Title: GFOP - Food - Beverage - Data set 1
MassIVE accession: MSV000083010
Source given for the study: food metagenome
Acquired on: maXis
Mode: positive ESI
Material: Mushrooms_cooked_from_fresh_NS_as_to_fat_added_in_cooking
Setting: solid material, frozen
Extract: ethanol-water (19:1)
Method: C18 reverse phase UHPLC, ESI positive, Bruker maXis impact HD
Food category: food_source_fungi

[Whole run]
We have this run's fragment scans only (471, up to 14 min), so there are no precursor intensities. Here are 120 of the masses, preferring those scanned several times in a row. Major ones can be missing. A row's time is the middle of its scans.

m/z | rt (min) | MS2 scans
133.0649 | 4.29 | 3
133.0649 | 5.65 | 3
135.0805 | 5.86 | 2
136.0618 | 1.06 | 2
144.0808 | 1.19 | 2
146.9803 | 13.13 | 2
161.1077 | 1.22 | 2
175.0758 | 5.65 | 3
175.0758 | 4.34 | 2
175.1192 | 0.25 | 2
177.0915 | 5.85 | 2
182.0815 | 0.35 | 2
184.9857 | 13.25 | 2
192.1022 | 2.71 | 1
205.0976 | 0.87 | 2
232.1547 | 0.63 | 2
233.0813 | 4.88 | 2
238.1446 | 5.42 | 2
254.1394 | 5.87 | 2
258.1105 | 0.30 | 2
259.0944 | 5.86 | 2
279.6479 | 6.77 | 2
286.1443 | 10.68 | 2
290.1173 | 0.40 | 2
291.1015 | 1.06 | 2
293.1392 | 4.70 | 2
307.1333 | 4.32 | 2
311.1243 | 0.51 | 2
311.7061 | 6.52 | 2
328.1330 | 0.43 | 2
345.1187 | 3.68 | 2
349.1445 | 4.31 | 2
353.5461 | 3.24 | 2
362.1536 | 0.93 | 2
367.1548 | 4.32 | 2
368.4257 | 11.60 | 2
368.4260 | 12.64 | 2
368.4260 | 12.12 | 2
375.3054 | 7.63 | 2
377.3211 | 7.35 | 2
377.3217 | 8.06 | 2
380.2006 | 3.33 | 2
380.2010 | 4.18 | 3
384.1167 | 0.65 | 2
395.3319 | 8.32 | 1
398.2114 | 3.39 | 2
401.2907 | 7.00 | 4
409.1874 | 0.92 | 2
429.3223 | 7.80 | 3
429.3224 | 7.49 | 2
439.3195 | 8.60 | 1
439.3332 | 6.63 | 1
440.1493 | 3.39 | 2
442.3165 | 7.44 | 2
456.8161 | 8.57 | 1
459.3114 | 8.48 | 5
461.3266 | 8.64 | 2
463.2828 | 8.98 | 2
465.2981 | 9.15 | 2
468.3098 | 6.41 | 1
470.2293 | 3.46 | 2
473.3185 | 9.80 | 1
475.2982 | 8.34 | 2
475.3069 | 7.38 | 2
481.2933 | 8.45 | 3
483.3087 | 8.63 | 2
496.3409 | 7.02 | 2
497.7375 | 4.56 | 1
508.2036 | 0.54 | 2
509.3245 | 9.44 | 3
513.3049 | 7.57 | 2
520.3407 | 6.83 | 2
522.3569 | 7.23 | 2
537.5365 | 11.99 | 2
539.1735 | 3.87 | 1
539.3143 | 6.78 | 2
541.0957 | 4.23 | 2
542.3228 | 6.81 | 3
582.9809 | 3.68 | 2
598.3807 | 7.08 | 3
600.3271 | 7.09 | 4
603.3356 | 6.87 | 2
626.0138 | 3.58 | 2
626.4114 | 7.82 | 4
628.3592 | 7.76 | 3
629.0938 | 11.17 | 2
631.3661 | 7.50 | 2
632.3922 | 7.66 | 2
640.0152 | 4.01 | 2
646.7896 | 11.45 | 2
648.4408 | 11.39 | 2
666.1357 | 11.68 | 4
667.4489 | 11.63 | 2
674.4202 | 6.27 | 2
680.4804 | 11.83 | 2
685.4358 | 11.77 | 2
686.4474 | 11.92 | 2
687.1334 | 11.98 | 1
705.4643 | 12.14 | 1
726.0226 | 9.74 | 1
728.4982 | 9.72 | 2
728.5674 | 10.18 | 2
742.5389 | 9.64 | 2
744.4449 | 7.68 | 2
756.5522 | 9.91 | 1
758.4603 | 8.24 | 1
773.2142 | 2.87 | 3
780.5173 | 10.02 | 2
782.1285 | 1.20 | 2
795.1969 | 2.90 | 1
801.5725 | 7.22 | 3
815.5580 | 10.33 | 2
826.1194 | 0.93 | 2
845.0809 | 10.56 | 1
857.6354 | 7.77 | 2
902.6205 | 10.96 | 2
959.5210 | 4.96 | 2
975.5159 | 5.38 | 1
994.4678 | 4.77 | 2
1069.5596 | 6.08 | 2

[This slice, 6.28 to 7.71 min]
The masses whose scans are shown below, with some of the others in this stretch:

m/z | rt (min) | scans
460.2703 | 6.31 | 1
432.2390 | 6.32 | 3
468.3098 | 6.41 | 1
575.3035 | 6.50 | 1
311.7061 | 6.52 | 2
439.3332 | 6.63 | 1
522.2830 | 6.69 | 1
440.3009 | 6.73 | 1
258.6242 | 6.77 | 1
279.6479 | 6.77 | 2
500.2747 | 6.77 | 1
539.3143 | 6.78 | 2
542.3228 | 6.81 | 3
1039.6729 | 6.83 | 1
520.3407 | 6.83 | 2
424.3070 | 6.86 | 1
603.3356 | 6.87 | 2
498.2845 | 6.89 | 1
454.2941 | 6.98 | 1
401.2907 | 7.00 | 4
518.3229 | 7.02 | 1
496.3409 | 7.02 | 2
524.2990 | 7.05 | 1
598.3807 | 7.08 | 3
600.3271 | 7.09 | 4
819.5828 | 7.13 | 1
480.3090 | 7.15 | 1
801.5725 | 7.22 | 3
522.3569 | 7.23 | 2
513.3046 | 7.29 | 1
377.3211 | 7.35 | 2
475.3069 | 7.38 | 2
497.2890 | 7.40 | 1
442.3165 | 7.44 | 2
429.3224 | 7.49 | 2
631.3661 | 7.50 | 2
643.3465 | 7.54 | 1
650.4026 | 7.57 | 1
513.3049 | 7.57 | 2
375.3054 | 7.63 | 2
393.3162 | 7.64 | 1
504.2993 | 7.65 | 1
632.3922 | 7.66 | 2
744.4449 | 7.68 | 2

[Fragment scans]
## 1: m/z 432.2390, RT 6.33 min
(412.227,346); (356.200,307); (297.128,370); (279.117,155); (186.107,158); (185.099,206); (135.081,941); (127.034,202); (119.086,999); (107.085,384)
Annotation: Best ion formula, uncertain: C24H34NO6+. Estimated probability 0.80.
Peaks:
356.200 C22H28O4+•
135.081 C9H11O+
119.086 C9H11+
107.085 C8H11+

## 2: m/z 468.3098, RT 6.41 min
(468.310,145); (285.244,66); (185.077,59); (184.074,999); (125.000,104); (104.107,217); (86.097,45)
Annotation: Lipid: LPC 14:0 (C22H46NO7P, [M+H]+). The spectrum gives chain length, not branching or attachment site.
Peaks:
468.310 C22H47NO7P+ (precursor)
184.074 C5H15NO4P+
125.000 C2H6O4P+
104.107 C5H14NO+
86.097 C5H12N+

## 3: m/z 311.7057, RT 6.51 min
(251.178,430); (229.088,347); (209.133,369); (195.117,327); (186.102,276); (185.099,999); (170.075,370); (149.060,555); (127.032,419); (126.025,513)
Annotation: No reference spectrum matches. Formula: undetermined.

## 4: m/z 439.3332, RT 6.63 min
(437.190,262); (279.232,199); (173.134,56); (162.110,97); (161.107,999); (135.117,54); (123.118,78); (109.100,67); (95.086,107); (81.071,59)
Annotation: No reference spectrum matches. Ranked ion formulas (unconfirmed): C28H43N2O2+, score 0.15. Small ions: 161.107 C10H13N2+, 135.117 C10H15+.

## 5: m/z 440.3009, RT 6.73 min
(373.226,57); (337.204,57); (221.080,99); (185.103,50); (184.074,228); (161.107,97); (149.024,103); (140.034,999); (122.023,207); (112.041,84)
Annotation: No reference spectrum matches. Formula: undetermined. Small ions: 161.107 C10H13N2+, 140.034 C6H6NO3+.

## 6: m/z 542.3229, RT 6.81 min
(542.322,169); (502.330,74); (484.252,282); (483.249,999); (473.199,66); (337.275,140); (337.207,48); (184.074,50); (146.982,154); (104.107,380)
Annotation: Likely formula C26H50NO7P ([M+Na]+, ion C26H50NNaO7P+). Estimated probability 0.99.
Peaks:
502.330 C26H49NO6P+ (HNaO lost)
483.249 C23H41NaO7P+ (C3H9N lost)
337.275 C21H37O3+
146.982 C2H5NaO4P+
104.107 C5H14NO+

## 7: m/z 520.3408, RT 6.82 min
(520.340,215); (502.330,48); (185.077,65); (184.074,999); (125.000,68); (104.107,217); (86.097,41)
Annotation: Appears at about the same time as scan 6, and together they fit one molecule, C26H50NO7P, as [M+Na]+ there and [M+H]+ here. Fragments are those of a lysophosphatidylcholine. Mass fits LPC 18:2, C26H50NO7P, as [M+H]+. The chain is known only by its carbons and double bonds.
Peaks:
520.340 C26H51NO7P+ (precursor)
502.330 C26H49NO6P+ (H2O lost)
184.074 C5H15NO4P+
125.000 C2H6O4P+
104.107 C5H14NO+
86.097 C5H12N+

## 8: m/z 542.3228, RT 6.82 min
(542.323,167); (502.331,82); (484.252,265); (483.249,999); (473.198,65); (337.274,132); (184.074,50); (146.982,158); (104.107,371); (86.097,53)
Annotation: Comes out with scan 7, and together they fit one molecule, C26H50NO7P, as [M+H]+ there and [M+Na]+ here. That would make the ion C26H50NNaO7P+.
Peaks:
542.323 C26H50NNaO7P+ (precursor)
502.331 C26H49NO6P+ (HNaO lost)
483.249 C23H41NaO7P+ (C3H9N lost)
337.274 C21H37O3+
146.982 C2H5NaO4P+
104.107 C5H14NO+
86.097 C5H12N+

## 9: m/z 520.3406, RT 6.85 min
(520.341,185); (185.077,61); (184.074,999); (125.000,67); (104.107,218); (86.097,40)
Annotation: Appears at about the same time as scan 6, and together they fit one molecule, C26H50NO7P, as [M+Na]+ there and [M+H]+ here. Fragments are those of a lysophosphatidylcholine. Mass fits LPC 18:2, C26H50NO7P, as [M+H]+.
Peaks:
520.341 C26H51NO7P+ (precursor)
184.074 C5H15NO4P+
125.000 C2H6O4P+
104.107 C5H14NO+
86.097 C5H12N+

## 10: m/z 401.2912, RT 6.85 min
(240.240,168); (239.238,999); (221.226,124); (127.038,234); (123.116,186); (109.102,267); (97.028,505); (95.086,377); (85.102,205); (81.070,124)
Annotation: Ion formula C22H41O6+; adduct and structure open. Estimated probability 0.94.
Peaks:
239.238 C16H31O+ (C6H10O5 lost)
221.226 C16H29+ (C6H12O6 lost)
127.038 C6H7O3+
123.116 C9H15+
109.102 C8H13+
97.028 C5H5O2+
95.086 C7H11+
85.102 C6H13+
81.070 C6H9+

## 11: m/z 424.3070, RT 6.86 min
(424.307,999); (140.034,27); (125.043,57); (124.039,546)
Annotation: Ion formula C24H42NO5+; adduct and structure open. Estimated probability 0.91.
Peaks:
424.307 C24H42NO5+ (precursor)
140.034 C6H6NO3+
124.039 C6H6NO2+

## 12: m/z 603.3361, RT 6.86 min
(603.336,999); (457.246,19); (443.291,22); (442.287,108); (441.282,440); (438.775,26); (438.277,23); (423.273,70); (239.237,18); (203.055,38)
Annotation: Likely formula C28H52O12 ([M+Na]+, ion C28H52NaO12+). Estimated probability 0.97.
Peaks:
603.336 C28H52NaO12+ (precursor)
441.282 C22H42NaO7+ (C6H10O5 lost)
423.273 C22H40NaO6+ (C6H12O6 lost)
239.237 C16H31O+
203.055 C8H11O6+

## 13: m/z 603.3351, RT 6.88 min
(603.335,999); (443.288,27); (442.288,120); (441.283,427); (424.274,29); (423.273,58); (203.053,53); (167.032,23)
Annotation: Likely formula C28H52O12 ([M+Na]+, ion C28H52NaO12+). Estimated probability 0.97.
Peaks:
603.335 C28H52NaO12+ (precursor)
441.283 C22H42NaO7+ (C6H10O5 lost)
423.273 C22H40NaO6+ (C6H12O6 lost)
203.053 C6H12NaO6+
167.032 C6H8NaO4+

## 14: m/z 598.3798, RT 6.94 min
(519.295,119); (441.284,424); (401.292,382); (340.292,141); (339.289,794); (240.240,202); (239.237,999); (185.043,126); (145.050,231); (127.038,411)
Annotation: Likely formula C28H52O12 ([M+NH4]+, ion C28H56NO12+). Estimated probability 0.88.
Peaks:
401.292 C22H41O6+ (C6H15NO6 lost)
339.289 C21H39O3+
239.237 C16H31O+
145.050 C6H9O4+
127.038 C6H7O3+

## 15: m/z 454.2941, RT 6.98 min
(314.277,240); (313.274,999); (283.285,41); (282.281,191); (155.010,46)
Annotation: lysophosphatidylethanolamine; LPE 16:0; C21H44NO7P; [M+H]+. The spectrum gives chain length, not branching or attachment site.
Peaks:
313.274 C19H37O3+ (C2H8NO4P lost)
282.281 C18H36NO+ (C3H9O6P lost)
155.010 C3H8O5P+

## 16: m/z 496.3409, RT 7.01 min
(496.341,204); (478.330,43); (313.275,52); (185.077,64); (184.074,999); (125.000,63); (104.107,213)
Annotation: lysophosphatidylcholine; LPC 16:0; C24H50NO7P; [M+H]+.
Peaks:
496.341 C24H51NO7P+ (precursor)
478.330 C24H49NO6P+ (H2O lost)
313.275 C19H37O3+ (C5H14NO4P lost)
184.074 C5H15NO4P+
125.000 C2H6O4P+
104.107 C5H14NO+

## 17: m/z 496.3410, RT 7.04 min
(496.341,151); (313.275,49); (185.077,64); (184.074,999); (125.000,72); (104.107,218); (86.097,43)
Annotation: Level 3: LPC 16:0 | C24H50NO7P | [M+H]+. The spectrum gives chain length, not branching or attachment site.
Peaks:
496.341 C24H51NO7P+ (precursor)
313.275 C19H37O3+ (C5H14NO4P lost)
184.074 C5H15NO4P+
125.000 C2H6O4P+
104.107 C5H14NO+
86.097 C5H12N+

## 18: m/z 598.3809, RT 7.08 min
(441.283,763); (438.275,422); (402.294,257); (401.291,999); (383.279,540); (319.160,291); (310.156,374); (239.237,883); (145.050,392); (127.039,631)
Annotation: Likely formula C28H52O12 ([M+NH4]+, ion C28H56NO12+). Estimated probability 0.99.
Peaks:
401.291 C22H41O6+ (C6H15NO6 lost)
310.156 C20H22O3+•
239.237 C16H31O+
145.050 C6H9O4+
127.039 C6H7O3+

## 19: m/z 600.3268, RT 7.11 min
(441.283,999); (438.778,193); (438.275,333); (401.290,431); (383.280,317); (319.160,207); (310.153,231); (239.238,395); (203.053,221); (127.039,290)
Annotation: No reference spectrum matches. Formula: undetermined. Precursor loses C6H10O5 to 438.275.

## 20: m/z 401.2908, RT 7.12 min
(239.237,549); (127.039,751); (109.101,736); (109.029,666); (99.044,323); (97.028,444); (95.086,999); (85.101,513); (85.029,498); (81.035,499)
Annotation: Ion formula C22H41O6+; adduct and structure open. Estimated probability 1.00.
Peaks:
239.237 C16H31O+ (C6H10O5 lost)
127.039 C6H7O3+
109.101 C8H13+
109.029 C6H5O2+
99.044 C5H7O2+
97.028 C5H5O2+
95.086 C7H11+
85.101 C6H13+
85.029 C4H5O2+

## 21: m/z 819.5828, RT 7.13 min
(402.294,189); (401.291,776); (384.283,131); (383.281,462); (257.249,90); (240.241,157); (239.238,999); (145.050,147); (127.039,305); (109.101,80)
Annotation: Ion formula C44H83O13+; adduct and structure open. Estimated probability 0.98. Class: Saccharolipids.
Peaks:
401.291 C22H41O6+
383.281 C22H39O5+
257.249 C16H33O2+
239.238 C16H31O+
145.050 C6H9O4+
127.039 C6H7O3+
109.101 C8H13+

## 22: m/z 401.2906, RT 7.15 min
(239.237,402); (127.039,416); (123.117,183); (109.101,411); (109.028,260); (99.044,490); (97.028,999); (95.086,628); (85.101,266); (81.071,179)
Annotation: Ion formula C22H41O6+; adduct and structure open. Estimated probability 1.00.
Peaks:
239.237 C16H31O+ (C6H10O5 lost)
127.039 C6H7O3+
123.117 C9H15+
109.101 C8H13+
109.028 C6H5O2+
99.044 C5H7O2+
97.028 C5H5O2+
95.086 C7H11+
85.101 C6H13+
81.071 C6H9+

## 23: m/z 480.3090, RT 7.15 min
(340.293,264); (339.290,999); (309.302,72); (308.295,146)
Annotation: Lipid: LPE 18:1 (C23H46NO7P, [M+H]+).
Peaks:
339.290 C21H39O3+ (C2H8NO4P lost)
308.295 C20H38NO+ (C3H9O6P lost)

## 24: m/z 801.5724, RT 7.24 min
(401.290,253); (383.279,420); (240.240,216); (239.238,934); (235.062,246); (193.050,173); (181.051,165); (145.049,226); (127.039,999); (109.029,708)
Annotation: Best ion formula, uncertain: C44H81O12+. Estimated probability 0.76.
Peaks:
401.290 C22H41O6+
383.279 C22H39O5+
239.238 C16H31O+
193.050 C10H9O4+
127.039 C6H7O3+
109.029 C6H5O2+

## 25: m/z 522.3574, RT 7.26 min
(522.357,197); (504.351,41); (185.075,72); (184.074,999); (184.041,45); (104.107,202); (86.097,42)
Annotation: Lipid: LPC 18:1 (C26H52NO7P, [M+H]+).
Peaks:
522.357 C26H53NO7P+ (precursor)
184.074 C5H15NO4P+
104.107 C5H14NO+
86.097 C5H12N+

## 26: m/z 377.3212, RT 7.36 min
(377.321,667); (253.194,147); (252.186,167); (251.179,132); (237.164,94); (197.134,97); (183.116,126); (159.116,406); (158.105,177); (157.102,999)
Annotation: Best ion formula, uncertain: C28H41+. Estimated probability 0.75.
Peaks:
377.321 C28H41+ (precursor)
253.194 C19H25+ (C9H16 lost)
251.179 C19H23+ (C9H18 lost)
237.164 C18H21+ (C10H20 lost)
183.116 C14H15+ (C14H26 lost)
159.116 C12H15+
157.102 C12H13+

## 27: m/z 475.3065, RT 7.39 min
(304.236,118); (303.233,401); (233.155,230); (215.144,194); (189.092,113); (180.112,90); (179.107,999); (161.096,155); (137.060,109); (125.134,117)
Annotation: Best ion formula, uncertain: C28H43O6+. Estimated probability 0.80.
Peaks:
303.233 C20H31O2+ (C8H12O4 lost)
215.144 C15H19O+
189.092 C12H13O2+
179.107 C11H15O2+
161.096 C11H13O+
137.060 C8H9O2+

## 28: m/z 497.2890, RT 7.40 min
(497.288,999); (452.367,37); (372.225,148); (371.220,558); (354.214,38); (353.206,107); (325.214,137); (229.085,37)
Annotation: Likely formula C28H42O6 ([M+Na]+, ion C28H42NaO6+). Estimated probability 0.85. Class: Prenol lipids.
Peaks:
497.288 C28H42NaO6+ (precursor)
371.220 C21H32NaO4+ (C7H10O2 lost)
325.214 C20H30NaO2+ (C8H12O4 lost)
229.085 C14H13O3+

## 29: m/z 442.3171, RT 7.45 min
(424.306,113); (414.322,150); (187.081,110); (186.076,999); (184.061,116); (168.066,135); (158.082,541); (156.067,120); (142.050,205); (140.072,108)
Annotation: Best ion formula, uncertain: C24H44NO6+. Estimated probability 0.78.
Peaks:
424.306 C24H42NO5+ (H2O lost)
414.322 C23H44NO5+ (CO lost)
186.076 C8H12NO4+
184.061 C8H10NO4+
168.066 C8H10NO3+
158.082 C7H12NO3+
142.050 C6H8NO3+

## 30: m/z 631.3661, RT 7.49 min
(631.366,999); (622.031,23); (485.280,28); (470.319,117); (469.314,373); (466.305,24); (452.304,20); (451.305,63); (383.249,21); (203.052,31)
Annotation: Likely formula C30H56O12 ([M+Na]+, ion C30H56NaO12+). Estimated probability 0.83.
Peaks:
469.314 C24H46NaO7+ (C6H10O5 lost)
451.305 C24H44NaO6+ (C6H12O6 lost)
203.052 C6H12NaO6+

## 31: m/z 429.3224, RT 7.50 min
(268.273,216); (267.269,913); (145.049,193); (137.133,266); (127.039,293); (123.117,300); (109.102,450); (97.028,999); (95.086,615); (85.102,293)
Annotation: Ion formula C24H45O6+; adduct and structure open. Estimated probability 0.97.
Peaks:
267.269 C18H35O+ (C6H10O5 lost)
137.133 C10H17+
127.039 C6H7O3+
123.117 C9H15+
109.102 C8H13+
97.028 C5H5O2+
95.086 C7H11+
85.102 C6H13+

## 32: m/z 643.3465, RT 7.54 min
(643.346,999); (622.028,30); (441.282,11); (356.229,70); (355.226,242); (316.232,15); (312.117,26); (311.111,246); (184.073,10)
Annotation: Likely formula C34H52O10 ([M+Na]+, ion C34H52NaO10+). Estimated probability 0.97. Class: Prenol lipids.
Peaks:
643.346 C34H52NaO10+ (precursor)
441.282 C22H42NaO7+
311.111 C13H20NaO7+

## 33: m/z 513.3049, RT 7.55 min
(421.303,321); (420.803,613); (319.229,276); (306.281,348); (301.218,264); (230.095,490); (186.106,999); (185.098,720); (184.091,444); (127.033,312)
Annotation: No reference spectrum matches. Formula: undetermined.

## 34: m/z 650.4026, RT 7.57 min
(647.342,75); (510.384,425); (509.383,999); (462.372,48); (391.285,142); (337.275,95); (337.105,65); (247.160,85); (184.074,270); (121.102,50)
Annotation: Best ion formula, uncertain: C32H61NO10P+. This ion alone may not settle the call. Estimated probability 0.68.
Peaks:
509.383 C30H53O6+ (C2H8NO4P lost)
462.372 C25H53NO4P+ (C7H8O6 lost)
391.285 C24H39O4+
337.275 C21H37O3+
337.105 C13H22O8P+
184.074 C5H15NO4P+
121.102 C9H13+

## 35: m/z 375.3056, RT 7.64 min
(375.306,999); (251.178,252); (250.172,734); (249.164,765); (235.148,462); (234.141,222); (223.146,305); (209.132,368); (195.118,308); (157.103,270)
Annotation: Best ion formula, uncertain: C28H39+. This ion alone may not settle the call. Estimated probability 0.84.
Peaks:
375.306 C28H39+ (precursor)
250.172 C19H22+•
249.164 C19H21+ (C9H18 lost)
235.148 C18H19+ (C10H20 lost)
234.141 C18H18+•
195.118 C15H15+ (C13H24 lost)

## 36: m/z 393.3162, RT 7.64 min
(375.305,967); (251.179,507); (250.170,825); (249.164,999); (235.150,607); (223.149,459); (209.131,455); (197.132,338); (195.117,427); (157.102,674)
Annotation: Best ion formula, uncertain: C28H41O+. Estimated probability 0.86.
Peaks:
375.305 C28H39+ (H2O lost)
251.179 C19H23+ (C9H18O lost)
249.164 C19H21+ (C9H20O lost)
223.149 C17H19+ (C11H22O lost)
197.132 C15H17+ (C13H24O lost)
195.117 C15H15+ (C13H26O lost)
157.102 C12H13+

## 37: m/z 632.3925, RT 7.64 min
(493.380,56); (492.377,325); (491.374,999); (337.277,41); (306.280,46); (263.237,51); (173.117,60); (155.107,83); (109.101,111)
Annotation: Ion formula C32H59NO9P+; adduct and structure open. Estimated probability 0.97.
Peaks:
491.374 C30H51O5+ (C2H8NO4P lost)
306.280 C20H36NO+
263.237 C18H31O+
173.117 C9H17O3+
155.107 C9H15O2+
109.101 C8H13+

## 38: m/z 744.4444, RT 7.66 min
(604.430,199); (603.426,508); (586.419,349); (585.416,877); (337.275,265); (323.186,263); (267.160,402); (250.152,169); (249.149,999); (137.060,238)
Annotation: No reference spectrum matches. Ranked ion formulas (unconfirmed): C40H62N3O10+, score 0.38. Precursor loses C2H8NO4P to 603.426.

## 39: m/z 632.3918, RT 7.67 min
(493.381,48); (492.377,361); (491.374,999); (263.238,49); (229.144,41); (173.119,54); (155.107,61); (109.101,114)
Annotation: Ion formula C32H59NO9P+; adduct and structure open. Estimated probability 0.97. Class: Glycerophospholipids.
Peaks:
491.374 C30H51O5+ (C2H8NO4P lost)
263.238 C18H31O+
229.144 C12H21O4+
155.107 C9H15O2+
109.101 C8H13+

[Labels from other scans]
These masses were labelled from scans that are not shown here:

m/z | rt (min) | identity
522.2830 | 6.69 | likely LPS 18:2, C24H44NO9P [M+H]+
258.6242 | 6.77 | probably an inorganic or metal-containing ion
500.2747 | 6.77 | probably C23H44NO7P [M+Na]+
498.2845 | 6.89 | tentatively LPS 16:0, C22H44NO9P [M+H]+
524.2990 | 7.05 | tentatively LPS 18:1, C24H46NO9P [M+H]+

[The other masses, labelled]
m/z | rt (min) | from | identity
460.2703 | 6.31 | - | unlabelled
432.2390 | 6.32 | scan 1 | tentatively C24H34NO6+
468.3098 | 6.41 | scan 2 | LPC 14:0, C22H46NO7P [M+H]+
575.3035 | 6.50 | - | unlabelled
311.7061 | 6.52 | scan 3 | unlabelled
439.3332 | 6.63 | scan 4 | unlabelled
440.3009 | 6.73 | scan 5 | unlabelled
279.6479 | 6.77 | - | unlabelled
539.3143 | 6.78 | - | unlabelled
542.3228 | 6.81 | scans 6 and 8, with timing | probably [M+Na]+ of the molecule that gives 520.3407 (LPC 18:2)
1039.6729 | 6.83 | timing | probably [2M+H]+ of the molecule that gives 520.3407 (LPC 18:2)
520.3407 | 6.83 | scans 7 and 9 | LPC 18:2, C26H50NO7P [M+H]+
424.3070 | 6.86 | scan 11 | C24H42NO5+
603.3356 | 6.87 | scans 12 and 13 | probably C28H52O12 [M+Na]+
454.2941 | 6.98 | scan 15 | LPE 16:0, C21H44NO7P [M+H]+
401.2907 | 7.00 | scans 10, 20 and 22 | C22H41O6+
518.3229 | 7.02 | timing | probably [M+Na]+ of the molecule that gives 496.3409 (LPC 16:0)
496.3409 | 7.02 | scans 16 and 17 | LPC 16:0, C24H50NO7P [M+H]+
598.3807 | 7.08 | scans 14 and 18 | probably C28H52O12 [M+NH4]+
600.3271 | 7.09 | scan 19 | unlabelled
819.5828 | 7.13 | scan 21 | C44H83O13+
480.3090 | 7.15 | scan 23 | LPE 18:1, C23H46NO7P [M+H]+
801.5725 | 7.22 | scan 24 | tentatively C44H81O12+
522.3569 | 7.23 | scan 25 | LPC 18:1, C26H52NO7P [M+H]+
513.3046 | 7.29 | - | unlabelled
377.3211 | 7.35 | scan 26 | tentatively C28H41+
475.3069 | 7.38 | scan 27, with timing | probably [M+H]+ of the molecule that gives 497.2890 (C28H42O6)
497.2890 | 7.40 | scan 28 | probably C28H42O6 [M+Na]+
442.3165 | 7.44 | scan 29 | tentatively C24H44NO6+
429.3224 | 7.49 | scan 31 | C24H45O6+
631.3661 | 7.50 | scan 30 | probably C30H56O12 [M+Na]+
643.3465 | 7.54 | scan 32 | probably C34H52O10 [M+Na]+
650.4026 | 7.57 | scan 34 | tentatively C32H61NO10P+
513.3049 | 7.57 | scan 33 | unlabelled
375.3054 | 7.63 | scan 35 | tentatively C28H39+
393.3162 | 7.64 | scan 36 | tentatively C28H41O+
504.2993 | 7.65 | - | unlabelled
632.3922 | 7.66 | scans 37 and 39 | C32H59NO9P+
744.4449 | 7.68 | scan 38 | unlabelled

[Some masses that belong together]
- At 6.83 min, 3 masses probably come from one molecule, LPC 18:2 (C26H50NO7P): 520.3407 [M+H]+, 542.3228 [M+Na]+ and 1039.6729 [2M+H]+.
- At 7.02 min, 2 masses probably come from one molecule, LPC 16:0 (C24H50NO7P): 496.3409 [M+H]+ and 518.3229 [M+Na]+.
- At 7.40 min, 2 masses probably come from one molecule, C28H42O6: 497.2890 [M+Na]+ and 475.3069 [M+H]+.